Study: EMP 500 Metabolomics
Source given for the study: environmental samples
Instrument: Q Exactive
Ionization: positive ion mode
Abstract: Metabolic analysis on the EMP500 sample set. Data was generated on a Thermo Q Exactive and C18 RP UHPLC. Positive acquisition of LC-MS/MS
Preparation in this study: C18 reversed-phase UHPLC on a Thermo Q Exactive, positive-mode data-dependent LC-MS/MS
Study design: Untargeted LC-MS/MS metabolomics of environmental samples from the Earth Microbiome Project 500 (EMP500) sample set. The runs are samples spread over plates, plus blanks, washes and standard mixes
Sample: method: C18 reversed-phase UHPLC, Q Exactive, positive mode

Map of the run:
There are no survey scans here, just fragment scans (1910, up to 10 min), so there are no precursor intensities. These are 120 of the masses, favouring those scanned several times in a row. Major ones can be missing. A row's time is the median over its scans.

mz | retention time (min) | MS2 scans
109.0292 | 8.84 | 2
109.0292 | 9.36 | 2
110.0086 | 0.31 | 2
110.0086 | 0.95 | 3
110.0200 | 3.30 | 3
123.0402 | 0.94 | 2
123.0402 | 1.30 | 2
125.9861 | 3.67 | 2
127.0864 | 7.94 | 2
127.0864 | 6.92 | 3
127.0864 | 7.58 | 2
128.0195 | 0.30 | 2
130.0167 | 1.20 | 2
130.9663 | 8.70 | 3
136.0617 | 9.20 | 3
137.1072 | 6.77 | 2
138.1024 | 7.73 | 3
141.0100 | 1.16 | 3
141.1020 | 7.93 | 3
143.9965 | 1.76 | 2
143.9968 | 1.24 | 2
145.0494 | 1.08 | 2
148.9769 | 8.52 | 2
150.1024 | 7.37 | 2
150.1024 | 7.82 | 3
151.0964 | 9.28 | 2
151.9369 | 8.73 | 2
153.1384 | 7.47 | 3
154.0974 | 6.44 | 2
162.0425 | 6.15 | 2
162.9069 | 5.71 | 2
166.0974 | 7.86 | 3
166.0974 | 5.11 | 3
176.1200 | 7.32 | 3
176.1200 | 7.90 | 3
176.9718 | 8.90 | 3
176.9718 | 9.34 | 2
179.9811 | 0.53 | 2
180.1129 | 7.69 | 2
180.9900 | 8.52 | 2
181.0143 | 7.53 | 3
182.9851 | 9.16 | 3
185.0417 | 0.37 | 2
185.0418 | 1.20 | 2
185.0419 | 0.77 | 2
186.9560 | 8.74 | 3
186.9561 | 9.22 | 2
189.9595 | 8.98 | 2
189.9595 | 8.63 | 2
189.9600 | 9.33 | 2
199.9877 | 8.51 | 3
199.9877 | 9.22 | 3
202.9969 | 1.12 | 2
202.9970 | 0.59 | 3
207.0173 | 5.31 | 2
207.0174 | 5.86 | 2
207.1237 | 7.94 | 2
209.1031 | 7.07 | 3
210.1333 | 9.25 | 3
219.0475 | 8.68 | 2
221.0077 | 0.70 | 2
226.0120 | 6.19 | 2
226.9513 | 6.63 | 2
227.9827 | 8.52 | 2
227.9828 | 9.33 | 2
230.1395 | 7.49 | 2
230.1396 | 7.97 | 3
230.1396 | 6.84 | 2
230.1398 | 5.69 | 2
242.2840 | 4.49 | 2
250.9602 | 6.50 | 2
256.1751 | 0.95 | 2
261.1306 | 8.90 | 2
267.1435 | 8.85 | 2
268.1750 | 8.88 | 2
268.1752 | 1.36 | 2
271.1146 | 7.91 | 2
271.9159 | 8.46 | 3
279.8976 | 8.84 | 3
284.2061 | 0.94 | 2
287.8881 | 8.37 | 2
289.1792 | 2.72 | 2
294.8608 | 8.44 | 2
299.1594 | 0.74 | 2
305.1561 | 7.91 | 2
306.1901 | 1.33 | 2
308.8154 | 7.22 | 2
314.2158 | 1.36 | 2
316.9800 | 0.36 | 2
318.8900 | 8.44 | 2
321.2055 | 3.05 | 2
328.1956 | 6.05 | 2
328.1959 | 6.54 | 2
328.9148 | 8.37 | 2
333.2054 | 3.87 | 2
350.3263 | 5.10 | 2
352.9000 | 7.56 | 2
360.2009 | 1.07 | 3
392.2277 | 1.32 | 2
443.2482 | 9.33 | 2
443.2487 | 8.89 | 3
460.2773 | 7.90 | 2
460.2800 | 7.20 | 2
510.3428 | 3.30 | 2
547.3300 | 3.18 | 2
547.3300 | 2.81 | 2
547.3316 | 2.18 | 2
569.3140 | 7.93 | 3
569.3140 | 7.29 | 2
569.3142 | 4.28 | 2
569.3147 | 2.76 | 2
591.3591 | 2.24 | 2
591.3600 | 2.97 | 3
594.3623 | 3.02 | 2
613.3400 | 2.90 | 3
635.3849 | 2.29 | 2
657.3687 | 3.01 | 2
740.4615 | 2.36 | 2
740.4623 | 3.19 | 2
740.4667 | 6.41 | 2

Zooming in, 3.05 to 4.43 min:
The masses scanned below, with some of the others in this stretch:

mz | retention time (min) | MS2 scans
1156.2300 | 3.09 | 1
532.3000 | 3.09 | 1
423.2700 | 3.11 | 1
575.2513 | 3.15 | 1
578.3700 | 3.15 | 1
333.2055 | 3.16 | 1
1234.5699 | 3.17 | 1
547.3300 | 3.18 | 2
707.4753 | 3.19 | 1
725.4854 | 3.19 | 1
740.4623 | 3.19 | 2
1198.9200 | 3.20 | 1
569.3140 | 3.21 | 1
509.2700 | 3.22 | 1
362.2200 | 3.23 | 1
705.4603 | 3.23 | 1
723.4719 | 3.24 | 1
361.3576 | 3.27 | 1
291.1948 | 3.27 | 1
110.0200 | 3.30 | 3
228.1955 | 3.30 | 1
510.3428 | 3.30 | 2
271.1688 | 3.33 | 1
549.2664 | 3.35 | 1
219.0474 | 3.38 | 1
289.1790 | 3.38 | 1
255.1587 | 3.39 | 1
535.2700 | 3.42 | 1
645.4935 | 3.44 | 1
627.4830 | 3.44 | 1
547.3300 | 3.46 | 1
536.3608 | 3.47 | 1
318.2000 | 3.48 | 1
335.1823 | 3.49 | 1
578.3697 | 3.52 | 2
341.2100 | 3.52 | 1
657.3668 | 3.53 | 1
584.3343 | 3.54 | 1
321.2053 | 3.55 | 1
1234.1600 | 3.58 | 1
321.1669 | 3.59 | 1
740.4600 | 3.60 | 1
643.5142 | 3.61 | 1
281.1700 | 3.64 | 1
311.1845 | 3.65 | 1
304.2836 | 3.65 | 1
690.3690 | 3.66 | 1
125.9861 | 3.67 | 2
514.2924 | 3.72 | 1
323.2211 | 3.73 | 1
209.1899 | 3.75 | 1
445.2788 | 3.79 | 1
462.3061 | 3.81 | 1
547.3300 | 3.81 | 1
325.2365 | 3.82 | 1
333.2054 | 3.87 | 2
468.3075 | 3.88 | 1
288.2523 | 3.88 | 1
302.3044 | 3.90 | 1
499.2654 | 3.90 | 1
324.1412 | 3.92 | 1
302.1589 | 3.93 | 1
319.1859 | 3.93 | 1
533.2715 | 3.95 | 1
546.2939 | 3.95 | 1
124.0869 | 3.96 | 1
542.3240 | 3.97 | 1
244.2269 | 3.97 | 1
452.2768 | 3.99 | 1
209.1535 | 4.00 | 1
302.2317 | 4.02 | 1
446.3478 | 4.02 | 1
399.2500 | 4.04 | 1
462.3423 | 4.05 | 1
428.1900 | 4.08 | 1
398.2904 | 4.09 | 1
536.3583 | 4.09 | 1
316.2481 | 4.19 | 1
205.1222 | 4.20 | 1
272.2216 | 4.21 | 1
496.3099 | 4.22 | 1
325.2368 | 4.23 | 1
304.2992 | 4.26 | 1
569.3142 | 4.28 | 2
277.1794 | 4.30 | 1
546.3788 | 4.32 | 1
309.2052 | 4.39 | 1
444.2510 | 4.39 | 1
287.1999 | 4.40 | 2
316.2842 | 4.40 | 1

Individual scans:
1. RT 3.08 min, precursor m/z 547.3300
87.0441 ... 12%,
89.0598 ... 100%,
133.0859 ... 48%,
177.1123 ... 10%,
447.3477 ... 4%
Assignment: [M+H]+ of C24H50O13, probably dodecaethylene glycol, OCCOCCOCCOCCOCCOCCOCCOCCOCCOCCOCCOCCO. Class: Organooxygen compounds.
Ranked candidates for C24H50O13 [M+H]+: 0.84 dodecaethylene glycol, OCCOCCOCCOCCOCCOCCOCCOCCOCCOCCOCCOCCO; 0.16 other
Annotated peaks: 177.1123 C8H17O4+ (piece *CCOCCOCCOCCO); 89.0598 C4H9O2+ (piece *CCOCCO); 87.0441 C4H7O2+

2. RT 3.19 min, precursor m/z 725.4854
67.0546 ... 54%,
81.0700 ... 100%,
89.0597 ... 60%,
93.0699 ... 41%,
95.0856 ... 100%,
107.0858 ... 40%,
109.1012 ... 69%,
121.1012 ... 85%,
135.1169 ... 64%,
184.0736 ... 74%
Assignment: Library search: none. Formula candidates: C39H70N2O8P+, score 0.26. Small ions: 135.1169 C10H15+, 121.1012 C9H13+, 109.1012 C8H13+, 107.0858 C8H11+, 95.0856 C7H11+, 93.0699 C7H9+, 89.0597 C4H9O2+, 81.0700 C6H9+, 67.0546 C5H7+. Possible markers: 89.0597 (polyethylene glycol unit).

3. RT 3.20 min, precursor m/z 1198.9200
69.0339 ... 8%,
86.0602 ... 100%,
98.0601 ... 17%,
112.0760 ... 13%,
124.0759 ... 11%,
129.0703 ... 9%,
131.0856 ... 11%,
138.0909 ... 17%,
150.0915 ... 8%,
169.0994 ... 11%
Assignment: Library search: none. No formula scored well. Small ions: 150.0915 C9H12NO+, 138.0909 C8H12NO+, 131.0856 C10H11+, 129.0703 C10H9+, 124.0759 C7H10NO+, 112.0760 C6H10NO+, 98.0601 C5H8NO+, 86.0602 C4H8NO+, 69.0339 C4H5O+.

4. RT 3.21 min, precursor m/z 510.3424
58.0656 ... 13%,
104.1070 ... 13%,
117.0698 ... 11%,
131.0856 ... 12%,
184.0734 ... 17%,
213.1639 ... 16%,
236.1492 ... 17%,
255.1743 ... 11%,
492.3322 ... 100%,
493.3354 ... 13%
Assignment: Ion C28H48NO7+, likely [M+H]+ of C28H47NO7; structure open.
Annotated peaks: 492.3322 C28H46NO6+ loss of H2O; 255.1743 C18H23O+; 236.1492 C10H22NO5+; 213.1639 C16H21+; 131.0856 C10H11+; 117.0698 C9H9+; 104.1070 C5H14NO+; 58.0656 C3H8N+

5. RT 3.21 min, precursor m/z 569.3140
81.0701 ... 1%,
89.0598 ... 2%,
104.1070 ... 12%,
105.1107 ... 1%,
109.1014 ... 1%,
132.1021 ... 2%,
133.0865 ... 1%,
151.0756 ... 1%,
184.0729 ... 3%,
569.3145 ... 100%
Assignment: Comes out with scan 1, and together they fit one molecule, C24H50O13, as [M+H]+ there and [M+Na]+ here. So this ion is probably C24H50NaO13+.

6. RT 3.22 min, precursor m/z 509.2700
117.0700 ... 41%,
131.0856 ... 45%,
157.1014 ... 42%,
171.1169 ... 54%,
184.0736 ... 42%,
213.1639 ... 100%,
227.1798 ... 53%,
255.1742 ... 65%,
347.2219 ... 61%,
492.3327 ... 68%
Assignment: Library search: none. No formula scored well. Small ions: 171.1169 C13H15+, 157.1014 C12H13+, 131.0856 C10H11+, 117.0700 C9H9+.

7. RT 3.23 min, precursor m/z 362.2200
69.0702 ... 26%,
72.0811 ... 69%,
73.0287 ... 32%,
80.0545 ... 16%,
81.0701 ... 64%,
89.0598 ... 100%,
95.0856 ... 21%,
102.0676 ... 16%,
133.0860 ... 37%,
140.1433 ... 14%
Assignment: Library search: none. No formula scored well. Small ions: 140.1433 C9H18N+, 95.0856 C7H11+, 89.0598 C4H9O2+, 81.0701 C6H9+, 73.0287 C3H5O2+, 72.0811 C4H10N+, 69.0702 C5H9+. Possible markers: 89.0598 (polyethylene glycol unit).

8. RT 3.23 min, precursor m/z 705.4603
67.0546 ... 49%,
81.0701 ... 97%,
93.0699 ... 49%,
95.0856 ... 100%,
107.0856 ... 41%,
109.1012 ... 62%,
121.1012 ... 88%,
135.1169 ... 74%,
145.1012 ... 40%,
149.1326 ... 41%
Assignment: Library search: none. No formula scored well. Small ions: 149.1326 C11H17+, 145.1012 C11H13+, 135.1169 C10H15+, 121.1012 C9H13+, 109.1012 C8H13+, 107.0856 C8H11+, 95.0856 C7H11+, 93.0699 C7H9+, 81.0701 C6H9+, 67.0546 C5H7+.

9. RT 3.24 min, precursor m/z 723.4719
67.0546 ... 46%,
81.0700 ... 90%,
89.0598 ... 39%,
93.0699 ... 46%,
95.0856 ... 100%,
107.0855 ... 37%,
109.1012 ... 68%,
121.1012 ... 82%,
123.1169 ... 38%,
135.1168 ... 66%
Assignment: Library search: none. No formula scored well. Small ions: 135.1168 C10H15+, 123.1169 C9H15+, 121.1012 C9H13+, 109.1012 C8H13+, 107.0855 C8H11+, 95.0856 C7H11+, 93.0699 C7H9+, 89.0598 C4H9O2+, 81.0700 C6H9+, 67.0546 C5H7+. Possible markers: 89.0598 (polyethylene glycol unit).

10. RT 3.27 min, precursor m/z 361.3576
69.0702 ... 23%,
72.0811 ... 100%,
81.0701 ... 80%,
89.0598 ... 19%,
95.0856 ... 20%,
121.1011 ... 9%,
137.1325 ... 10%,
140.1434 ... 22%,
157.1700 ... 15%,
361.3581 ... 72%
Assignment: Ion C24H45N2+, likely [M+H]+ of C24H44N2; structure open.
Annotated peaks: 361.3581 precursor; 157.1700 C9H21N2+; 140.1434 C9H18N+; 137.1325 C10H17+; 121.1011 C9H13+; 95.0856 C7H11+; 81.0701 C6H9+; 72.0811 C4H10N+; 69.0702 C5H9+

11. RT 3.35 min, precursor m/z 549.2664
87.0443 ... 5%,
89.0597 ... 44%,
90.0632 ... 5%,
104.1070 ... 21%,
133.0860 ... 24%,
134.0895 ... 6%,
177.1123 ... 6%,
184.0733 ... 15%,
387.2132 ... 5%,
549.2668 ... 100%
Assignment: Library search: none. No formula scored well. Precursor loses C6H10O5 to 387.2132. Small ions: 104.1070 C5H14NO+, 89.0597 C4H9O2+, 87.0443 C4H7O2+. Possible markers: 104.1070 (choline), 89.0597 (polyethylene glycol unit).

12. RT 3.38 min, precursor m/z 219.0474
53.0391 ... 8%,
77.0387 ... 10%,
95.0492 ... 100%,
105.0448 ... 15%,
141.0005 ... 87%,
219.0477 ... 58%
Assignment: Putatively Diphenylsulfone (C12H10O2S, [M+H]+): c1ccc(S(=O)(=O)c2ccccc2)cc1.
Annotated peaks: 219.0477 precursor; 141.0005 C6H5O2S+ (piece *S(=O)(=O)c1ccccc1); 95.0492 C6H7O+; 77.0387 C6H5+ phenyl; 53.0391 C4H5+

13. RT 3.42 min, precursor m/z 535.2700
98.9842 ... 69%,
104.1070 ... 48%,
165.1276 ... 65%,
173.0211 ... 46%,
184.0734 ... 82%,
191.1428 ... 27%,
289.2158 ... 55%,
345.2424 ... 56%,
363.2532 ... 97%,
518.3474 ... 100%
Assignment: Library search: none. No formula scored well. Small ions: 165.1276 C11H17O+, 104.1070 C5H14NO+. Possible markers: 104.1070 (choline).

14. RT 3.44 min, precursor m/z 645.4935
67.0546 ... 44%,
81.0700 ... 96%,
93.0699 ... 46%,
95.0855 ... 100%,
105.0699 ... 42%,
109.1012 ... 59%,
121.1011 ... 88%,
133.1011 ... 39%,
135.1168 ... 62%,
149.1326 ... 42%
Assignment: Tentative composition C36H69O9+. Another ion of the same compound would help confirm this.
Annotated peaks: 149.1326 C11H17+; 135.1168 C10H15+; 121.1011 C9H13+; 109.1012 C8H13+; 105.0699 C8H9+; 95.0855 C7H11+; 93.0699 C7H9+; 81.0700 C6H9+; 67.0546 C5H7+

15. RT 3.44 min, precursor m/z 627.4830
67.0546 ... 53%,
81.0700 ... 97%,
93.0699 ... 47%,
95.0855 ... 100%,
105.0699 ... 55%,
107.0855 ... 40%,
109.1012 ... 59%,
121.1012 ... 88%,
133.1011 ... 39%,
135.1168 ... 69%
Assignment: Ion C36H67O8+, likely [M+H]+ of C36H66O8; structure open.
Annotated peaks: 135.1168 C10H15+; 121.1012 C9H13+; 109.1012 C8H13+; 107.0855 C8H11+; 105.0699 C8H9+; 95.0855 C7H11+; 93.0699 C7H9+; 81.0700 C6H9+; 67.0546 C5H7+

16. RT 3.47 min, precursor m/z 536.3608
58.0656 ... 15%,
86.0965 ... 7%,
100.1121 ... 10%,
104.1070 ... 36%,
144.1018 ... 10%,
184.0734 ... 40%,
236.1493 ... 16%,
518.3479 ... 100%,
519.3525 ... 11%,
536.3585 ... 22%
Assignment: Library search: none. No formula scored well. Small ions: 144.1018 C7H14NO2+, 104.1070 C5H14NO+, 100.1121 C6H14N+, 86.0965 C5H12N+, 58.0656 C3H8N+. Possible markers: 104.1070 (choline).

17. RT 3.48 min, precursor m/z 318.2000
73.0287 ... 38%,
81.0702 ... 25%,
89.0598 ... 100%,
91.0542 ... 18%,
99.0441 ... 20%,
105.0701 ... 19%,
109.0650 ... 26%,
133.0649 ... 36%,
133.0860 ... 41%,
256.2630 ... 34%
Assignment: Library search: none. No formula scored well. Small ions: 109.0650 C7H9O+, 105.0701 C8H9+, 99.0441 C5H7O2+, 91.0542 C7H7+, 89.0598 C4H9O2+, 81.0702 C6H9+, 73.0287 C3H5O2+. Possible markers: 91.0542 (benzyl or tropylium), 89.0598 (polyethylene glycol unit).

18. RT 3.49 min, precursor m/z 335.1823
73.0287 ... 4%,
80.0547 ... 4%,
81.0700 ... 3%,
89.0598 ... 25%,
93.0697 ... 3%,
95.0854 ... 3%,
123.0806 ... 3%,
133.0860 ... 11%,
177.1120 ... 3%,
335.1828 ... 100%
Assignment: Ion C17H28NaO5+, likely [M+Na]+ of C17H28O5; structure open.
Annotated peaks: 335.1828 precursor; 123.0806 C8H11O+; 95.0854 C7H11+; 93.0697 C7H9+; 81.0700 C6H9+; 73.0287 C3H5O2+

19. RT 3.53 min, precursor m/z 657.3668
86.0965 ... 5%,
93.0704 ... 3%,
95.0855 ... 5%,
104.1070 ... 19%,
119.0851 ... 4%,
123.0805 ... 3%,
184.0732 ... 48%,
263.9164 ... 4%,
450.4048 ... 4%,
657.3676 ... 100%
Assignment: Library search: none. No formula scored well. Small ions: 123.0805 C8H11O+, 119.0851 C9H11+, 104.1070 C5H14NO+, 95.0855 C7H11+, 93.0704 C7H9+, 86.0965 C5H12N+. Possible markers: 104.1070 (choline).

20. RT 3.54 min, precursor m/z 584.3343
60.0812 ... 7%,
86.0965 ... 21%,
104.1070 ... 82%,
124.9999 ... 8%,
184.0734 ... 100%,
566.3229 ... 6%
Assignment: A weak lead: LPC 22:6;O, C30H50NO8P, [M+H]+.
Annotated peaks: 566.3229 C30H49NO7P+ loss of H2O; 184.0734 C5H15NO4P+; 124.9999 C2H6O4P+; 104.1070 C5H14NO+; 86.0965 C5H12N+; 60.0812 C3H10N+

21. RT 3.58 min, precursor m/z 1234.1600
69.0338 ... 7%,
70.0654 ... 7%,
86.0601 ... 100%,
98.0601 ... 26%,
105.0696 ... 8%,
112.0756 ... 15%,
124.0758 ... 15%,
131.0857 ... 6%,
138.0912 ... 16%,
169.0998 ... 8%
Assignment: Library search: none. No formula scored well. Small ions: 138.0912 C8H12NO+, 131.0857 C10H11+, 124.0758 C7H10NO+, 112.0756 C6H10NO+, 105.0696 C8H9+, 98.0601 C5H8NO+, 86.0601 C4H8NO+, 70.0654 C4H8N+, 69.0338 C4H5O+.

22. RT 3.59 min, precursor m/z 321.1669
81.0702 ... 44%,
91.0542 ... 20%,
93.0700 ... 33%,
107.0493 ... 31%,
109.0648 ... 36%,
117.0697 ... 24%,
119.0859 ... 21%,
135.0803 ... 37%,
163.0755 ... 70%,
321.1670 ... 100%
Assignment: Ion C16H26NaO5+, likely [M+Na]+ of C16H26O5; structure open.
Annotated peaks: 321.1670 precursor; 163.0755 C10H11O2+; 135.0803 C9H11O+; 119.0859 C9H11+; 117.0697 C9H9+; 109.0648 C7H9O+; 107.0493 C7H7O+; 93.0700 C7H9+; 91.0542 C7H7+; 81.0702 C6H9+

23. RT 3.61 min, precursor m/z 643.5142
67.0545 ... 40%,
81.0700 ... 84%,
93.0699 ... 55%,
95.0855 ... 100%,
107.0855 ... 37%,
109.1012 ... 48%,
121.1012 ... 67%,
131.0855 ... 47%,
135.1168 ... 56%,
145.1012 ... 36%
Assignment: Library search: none. Formula candidates: C37H71O8+, score 0.86. If right, neutral C37H70O8, [M+H]+. If C37H71O8+: assigned product ions: 145.1012 C11H13+, 135.1168 C10H15+, 131.0855 C10H11+, 121.1012 C9H13+, 109.1012 C8H13+, 107.0855 C8H11+, 95.0855 C7H11+, 93.0699 C7H9+, 81.0700 C6H9+, 67.0545 C5H7+.

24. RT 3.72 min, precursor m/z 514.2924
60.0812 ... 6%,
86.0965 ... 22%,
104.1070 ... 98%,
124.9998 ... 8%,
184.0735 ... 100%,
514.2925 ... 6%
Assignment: Level 3: LPC 18:5 | C26H44NO7P | [M+H]+. The chain is known only by its carbons and double bonds.
Annotated peaks: 514.2925 precursor; 184.0735 C5H15NO4P+; 124.9998 C2H6O4P+; 104.1070 C5H14NO+; 86.0965 C5H12N+; 60.0812 C3H10N+

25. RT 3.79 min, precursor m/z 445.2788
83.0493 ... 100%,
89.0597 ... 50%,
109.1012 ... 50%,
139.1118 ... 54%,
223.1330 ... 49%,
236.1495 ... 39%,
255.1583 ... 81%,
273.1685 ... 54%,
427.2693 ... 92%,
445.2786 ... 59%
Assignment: Tentative composition C23H41O8+.
Annotated peaks: 445.2786 precursor; 427.2693 C23H39O7+ loss of H2O; 255.1583 C14H23O4+; 223.1330 C13H19O3+; 139.1118 C9H15O+; 109.1012 C8H13+; 89.0597 C4H9O2+; 83.0493 C5H7O+

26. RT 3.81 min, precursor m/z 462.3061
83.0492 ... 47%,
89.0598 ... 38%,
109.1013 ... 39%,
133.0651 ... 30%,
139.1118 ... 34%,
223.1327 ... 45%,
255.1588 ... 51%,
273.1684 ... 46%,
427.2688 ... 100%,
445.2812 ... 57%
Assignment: Tentative composition C23H44NO8+.
Annotated peaks: 445.2812 C23H41O8+ loss of NH3; 427.2688 C23H39O7+ loss of H2O + NH3; 255.1588 C14H23O4+; 223.1327 C13H19O3+; 139.1118 C9H15O+; 133.0651 C9H9O+; 109.1013 C8H13+; 89.0598 C4H9O2+; 83.0492 C5H7O+

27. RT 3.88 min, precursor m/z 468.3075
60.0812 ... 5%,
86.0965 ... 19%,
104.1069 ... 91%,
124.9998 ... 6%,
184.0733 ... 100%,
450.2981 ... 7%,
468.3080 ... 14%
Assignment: LPC 14:0, C22H46NO7P, [M+H]+; lysophosphatidylcholine by its class-specific fragments. Branching and the place of the chain on the backbone are not determined.
Annotated peaks: 468.3080 precursor; 450.2981 C22H45NO6P+ loss of H2O; 184.0733 C5H15NO4P+; 124.9998 C2H6O4P+; 104.1069 C5H14NO+; 86.0965 C5H12N+; 60.0812 C3H10N+

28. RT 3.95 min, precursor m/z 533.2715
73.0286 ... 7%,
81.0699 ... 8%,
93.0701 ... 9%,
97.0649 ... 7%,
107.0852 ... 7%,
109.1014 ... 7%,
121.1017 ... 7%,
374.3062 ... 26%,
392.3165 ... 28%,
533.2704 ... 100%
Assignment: Tentative composition C27H42NaO9+. Another ion of the same compound would help confirm this.
Annotated peaks: 533.2704 precursor; 121.1017 C9H13+; 109.1014 C8H13+; 107.0852 C8H11+; 97.0649 C6H9O+; 93.0701 C7H9+; 81.0699 C6H9+; 73.0286 C3H5O2+

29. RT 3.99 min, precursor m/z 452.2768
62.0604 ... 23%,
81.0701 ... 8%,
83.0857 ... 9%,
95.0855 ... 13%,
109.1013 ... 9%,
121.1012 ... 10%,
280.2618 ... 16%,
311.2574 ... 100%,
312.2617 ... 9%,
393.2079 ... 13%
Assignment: [M+H]+ of LPE 16:1, C21H42NO7P (rule-based lipid annotation).
Annotated peaks: 311.2574 C19H35O3+; 121.1012 C9H13+; 109.1013 C8H13+; 95.0855 C7H11+; 83.0857 C6H11+; 81.0701 C6H9+; 62.0604 C2H8NO+

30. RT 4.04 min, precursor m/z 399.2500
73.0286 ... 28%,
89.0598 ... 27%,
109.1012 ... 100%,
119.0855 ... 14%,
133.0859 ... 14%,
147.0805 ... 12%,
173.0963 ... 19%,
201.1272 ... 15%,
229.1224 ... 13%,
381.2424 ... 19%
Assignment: Composition C23H36NaO4+; not identified further. Another ion of the same compound would help confirm this.
Annotated peaks: 229.1224 C15H17O2+; 201.1272 C14H17O+; 173.0963 C12H13O+; 147.0805 C10H11O+; 119.0855 C9H11+; 109.1012 C8H13+; 73.0286 C3H5O2+

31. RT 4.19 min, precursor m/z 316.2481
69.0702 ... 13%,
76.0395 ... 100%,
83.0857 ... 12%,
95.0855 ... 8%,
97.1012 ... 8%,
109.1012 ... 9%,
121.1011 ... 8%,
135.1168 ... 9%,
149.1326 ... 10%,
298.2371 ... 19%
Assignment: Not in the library, but it fragments like 3-hydroxytetradecanoyl glycine (CCCCCCCCCCCC(O)CC(=O)NCC(=O)O) offset by +14.0157 = +CH2. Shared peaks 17, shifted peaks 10. Ion C17H34NO4+, neutral C17H33NO4. Most simply one more CH2 (methylated form or homolog), position undetermined.
Annotated peaks: 298.2371 C17H32NO3+ loss of H2O; 149.1326 C11H17+; 135.1168 C10H15+; 121.1011 C9H13+; 109.1012 C8H13+; 97.1012 C7H13+; 95.0855 C7H11+; 83.0857 C6H11+; 76.0395 C2H6NO2+; 69.0702 C5H9+

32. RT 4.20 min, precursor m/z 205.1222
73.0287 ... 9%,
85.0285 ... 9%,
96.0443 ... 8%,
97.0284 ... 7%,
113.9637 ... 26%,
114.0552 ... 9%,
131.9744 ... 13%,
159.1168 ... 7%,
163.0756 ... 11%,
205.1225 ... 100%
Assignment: Composition C13H17O2+; not identified further.
Annotated peaks: 205.1225 precursor; 163.0756 C10H11O2+ loss of C3H6; 159.1168 C12H15+ loss of CH2O2; 97.0284 C5H5O2+; 85.0285 C4H5O2+; 73.0287 C3H5O2+

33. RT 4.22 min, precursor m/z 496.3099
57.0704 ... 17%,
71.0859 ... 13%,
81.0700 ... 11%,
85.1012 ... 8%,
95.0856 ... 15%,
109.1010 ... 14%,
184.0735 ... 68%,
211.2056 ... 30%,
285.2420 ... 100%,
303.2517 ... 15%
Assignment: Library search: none. No formula scored well. Small ions: 109.1010 C8H13+, 95.0856 C7H11+, 85.1012 C6H13+, 81.0700 C6H9+, 71.0859 C5H11+, 57.0704 C4H9+.

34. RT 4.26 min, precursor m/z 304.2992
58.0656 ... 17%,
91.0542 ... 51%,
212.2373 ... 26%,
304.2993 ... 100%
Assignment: Composition C21H38N+; not identified further. Class: Benzene and substituted derivatives.
Annotated peaks: 304.2993 precursor; 212.2373 C14H30N+ loss of C7H8; 91.0542 C7H7+; 58.0656 C3H8N+

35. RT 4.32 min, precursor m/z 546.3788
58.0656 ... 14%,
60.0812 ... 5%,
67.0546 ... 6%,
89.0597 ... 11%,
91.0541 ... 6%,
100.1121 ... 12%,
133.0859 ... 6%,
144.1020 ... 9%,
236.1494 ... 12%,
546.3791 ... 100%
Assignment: lyso-DGTS or lyso-DGTA betaine lipid; LDGTS 22:6; C32H51NO6; [M+H]+.
Annotated peaks: 546.3791 precursor; 236.1494 C10H22NO5+; 144.1020 C7H14NO2+; 100.1121 C6H14N+; 91.0541 C7H7+; 67.0546 C5H7+; 58.0656 C3H8N+

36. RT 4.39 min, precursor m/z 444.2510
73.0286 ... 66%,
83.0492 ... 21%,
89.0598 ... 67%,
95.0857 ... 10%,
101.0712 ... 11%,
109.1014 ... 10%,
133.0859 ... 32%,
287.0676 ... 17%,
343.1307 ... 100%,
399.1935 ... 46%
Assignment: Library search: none. Formula candidates: C22H39NO6P+, score 0.59. If right, neutral C22H38NO6P, [M+H]+. If C22H39NO6P+: fragment formulas: 399.1935 C20H32O6P+, 343.1307 C16H24O6P+, 287.0676 C12H16O6P+, 109.1014 C8H13+, 95.0857 C7H11+, 83.0492 C5H7O+, 73.0286 C3H5O2+. Precursor loses C2H7N to 399.1935.

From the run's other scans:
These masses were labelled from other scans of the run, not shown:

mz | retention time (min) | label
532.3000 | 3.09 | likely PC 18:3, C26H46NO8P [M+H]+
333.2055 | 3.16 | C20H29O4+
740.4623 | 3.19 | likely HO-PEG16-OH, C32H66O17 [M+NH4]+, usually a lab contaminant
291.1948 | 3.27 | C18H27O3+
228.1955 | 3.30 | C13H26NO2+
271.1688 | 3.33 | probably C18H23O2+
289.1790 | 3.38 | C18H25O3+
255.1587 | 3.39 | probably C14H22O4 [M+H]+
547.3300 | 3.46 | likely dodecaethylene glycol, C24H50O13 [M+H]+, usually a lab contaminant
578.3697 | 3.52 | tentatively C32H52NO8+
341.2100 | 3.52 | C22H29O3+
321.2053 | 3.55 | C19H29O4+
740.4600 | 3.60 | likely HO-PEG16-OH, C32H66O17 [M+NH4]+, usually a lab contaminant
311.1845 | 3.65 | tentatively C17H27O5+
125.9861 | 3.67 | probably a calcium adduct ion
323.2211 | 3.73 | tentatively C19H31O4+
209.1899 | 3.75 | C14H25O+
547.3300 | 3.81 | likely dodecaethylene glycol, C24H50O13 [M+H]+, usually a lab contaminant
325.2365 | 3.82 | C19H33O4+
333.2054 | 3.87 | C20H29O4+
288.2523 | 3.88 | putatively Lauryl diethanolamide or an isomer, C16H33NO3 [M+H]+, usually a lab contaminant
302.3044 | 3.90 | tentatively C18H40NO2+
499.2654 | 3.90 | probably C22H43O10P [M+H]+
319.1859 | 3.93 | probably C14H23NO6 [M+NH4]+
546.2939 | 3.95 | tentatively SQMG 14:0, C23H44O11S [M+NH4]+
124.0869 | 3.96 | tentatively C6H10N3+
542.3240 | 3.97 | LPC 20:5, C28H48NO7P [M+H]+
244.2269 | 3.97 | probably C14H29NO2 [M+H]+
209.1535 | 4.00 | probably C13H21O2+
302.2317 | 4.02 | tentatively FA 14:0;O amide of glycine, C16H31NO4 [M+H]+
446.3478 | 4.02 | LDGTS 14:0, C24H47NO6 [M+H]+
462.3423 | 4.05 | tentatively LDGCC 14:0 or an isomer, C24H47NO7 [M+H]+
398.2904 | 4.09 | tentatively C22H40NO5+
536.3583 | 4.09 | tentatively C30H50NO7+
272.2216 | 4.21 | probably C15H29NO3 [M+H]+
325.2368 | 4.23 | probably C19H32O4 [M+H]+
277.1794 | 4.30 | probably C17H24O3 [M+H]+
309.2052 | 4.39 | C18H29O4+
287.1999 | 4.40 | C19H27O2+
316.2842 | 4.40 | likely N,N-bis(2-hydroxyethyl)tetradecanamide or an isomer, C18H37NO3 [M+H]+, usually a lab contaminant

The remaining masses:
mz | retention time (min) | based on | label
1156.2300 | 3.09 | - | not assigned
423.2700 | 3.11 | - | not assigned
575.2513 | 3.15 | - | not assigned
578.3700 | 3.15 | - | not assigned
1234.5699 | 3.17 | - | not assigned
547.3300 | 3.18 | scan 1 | likely dodecaethylene glycol, C24H50O13 [M+H]+, usually a lab contaminant
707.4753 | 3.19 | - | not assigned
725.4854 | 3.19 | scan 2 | not assigned
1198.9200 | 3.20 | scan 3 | not assigned
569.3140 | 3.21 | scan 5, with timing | probably [M+Na]+ of the molecule that gives 547.3300 (likely dodecaethylene glycol), usually a lab contaminant
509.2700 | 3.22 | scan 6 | not assigned
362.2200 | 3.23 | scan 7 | not assigned
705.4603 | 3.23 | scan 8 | not assigned
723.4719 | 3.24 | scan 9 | not assigned
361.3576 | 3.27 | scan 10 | probably C24H44N2 [M+H]+
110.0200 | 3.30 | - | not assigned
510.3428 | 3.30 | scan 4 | probably C28H47NO7 [M+H]+
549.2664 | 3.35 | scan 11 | not assigned
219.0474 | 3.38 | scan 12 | putatively Diphenylsulfone, C12H10O2S [M+H]+, usually a lab contaminant
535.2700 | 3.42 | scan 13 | not assigned
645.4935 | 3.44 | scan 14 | tentatively C36H69O9+
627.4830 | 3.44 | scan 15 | probably C36H66O8 [M+H]+
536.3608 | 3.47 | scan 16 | not assigned
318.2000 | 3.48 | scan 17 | not assigned
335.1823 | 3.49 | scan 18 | probably C17H28O5 [M+Na]+
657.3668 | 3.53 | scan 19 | not assigned
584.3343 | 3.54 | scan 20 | tentatively LPC 22:6;O, C30H50NO8P [M+H]+
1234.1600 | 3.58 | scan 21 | not assigned
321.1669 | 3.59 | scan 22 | probably C16H26O5 [M+Na]+
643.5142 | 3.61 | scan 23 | not assigned
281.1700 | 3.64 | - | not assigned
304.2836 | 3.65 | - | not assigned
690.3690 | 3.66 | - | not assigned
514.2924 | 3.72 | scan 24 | LPC 18:5, C26H44NO7P [M+H]+
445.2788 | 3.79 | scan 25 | tentatively C23H41O8+
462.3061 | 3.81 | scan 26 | tentatively C23H44NO8+
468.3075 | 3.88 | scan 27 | LPC 14:0, C22H46NO7P [M+H]+
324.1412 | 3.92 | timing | probably [M+Na]+ of the molecule that gives 319.1859 (C14H23NO6)
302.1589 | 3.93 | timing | probably [M+H]+ of the molecule that gives 319.1859 (C14H23NO6)
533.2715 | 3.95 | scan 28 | tentatively C27H42NaO9+
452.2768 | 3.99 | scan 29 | LPE 16:1, C21H42NO7P [M+H]+
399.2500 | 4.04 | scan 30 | probably C23H36NaO4+
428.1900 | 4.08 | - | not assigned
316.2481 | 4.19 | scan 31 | C17H34NO4+
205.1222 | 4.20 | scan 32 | C13H17O2+
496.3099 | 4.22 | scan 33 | not assigned
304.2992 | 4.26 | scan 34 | C21H38N+
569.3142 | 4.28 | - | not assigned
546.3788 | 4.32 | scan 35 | LDGTS 22:6, C32H51NO6 [M+H]+
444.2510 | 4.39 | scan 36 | not assigned

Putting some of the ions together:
- At 3.18 min, 2 masses probably come from one molecule, likely dodecaethylene glycol (C24H50O13), usually a lab contaminant: 547.3300 [M+H]+ and 569.3140 [M+Na]+.
- At 3.93 min, 3 masses probably come from one molecule, C14H23NO6: 319.1859 [M+NH4]+, 302.1589 [M+H]+ and 324.1412 [M+Na]+.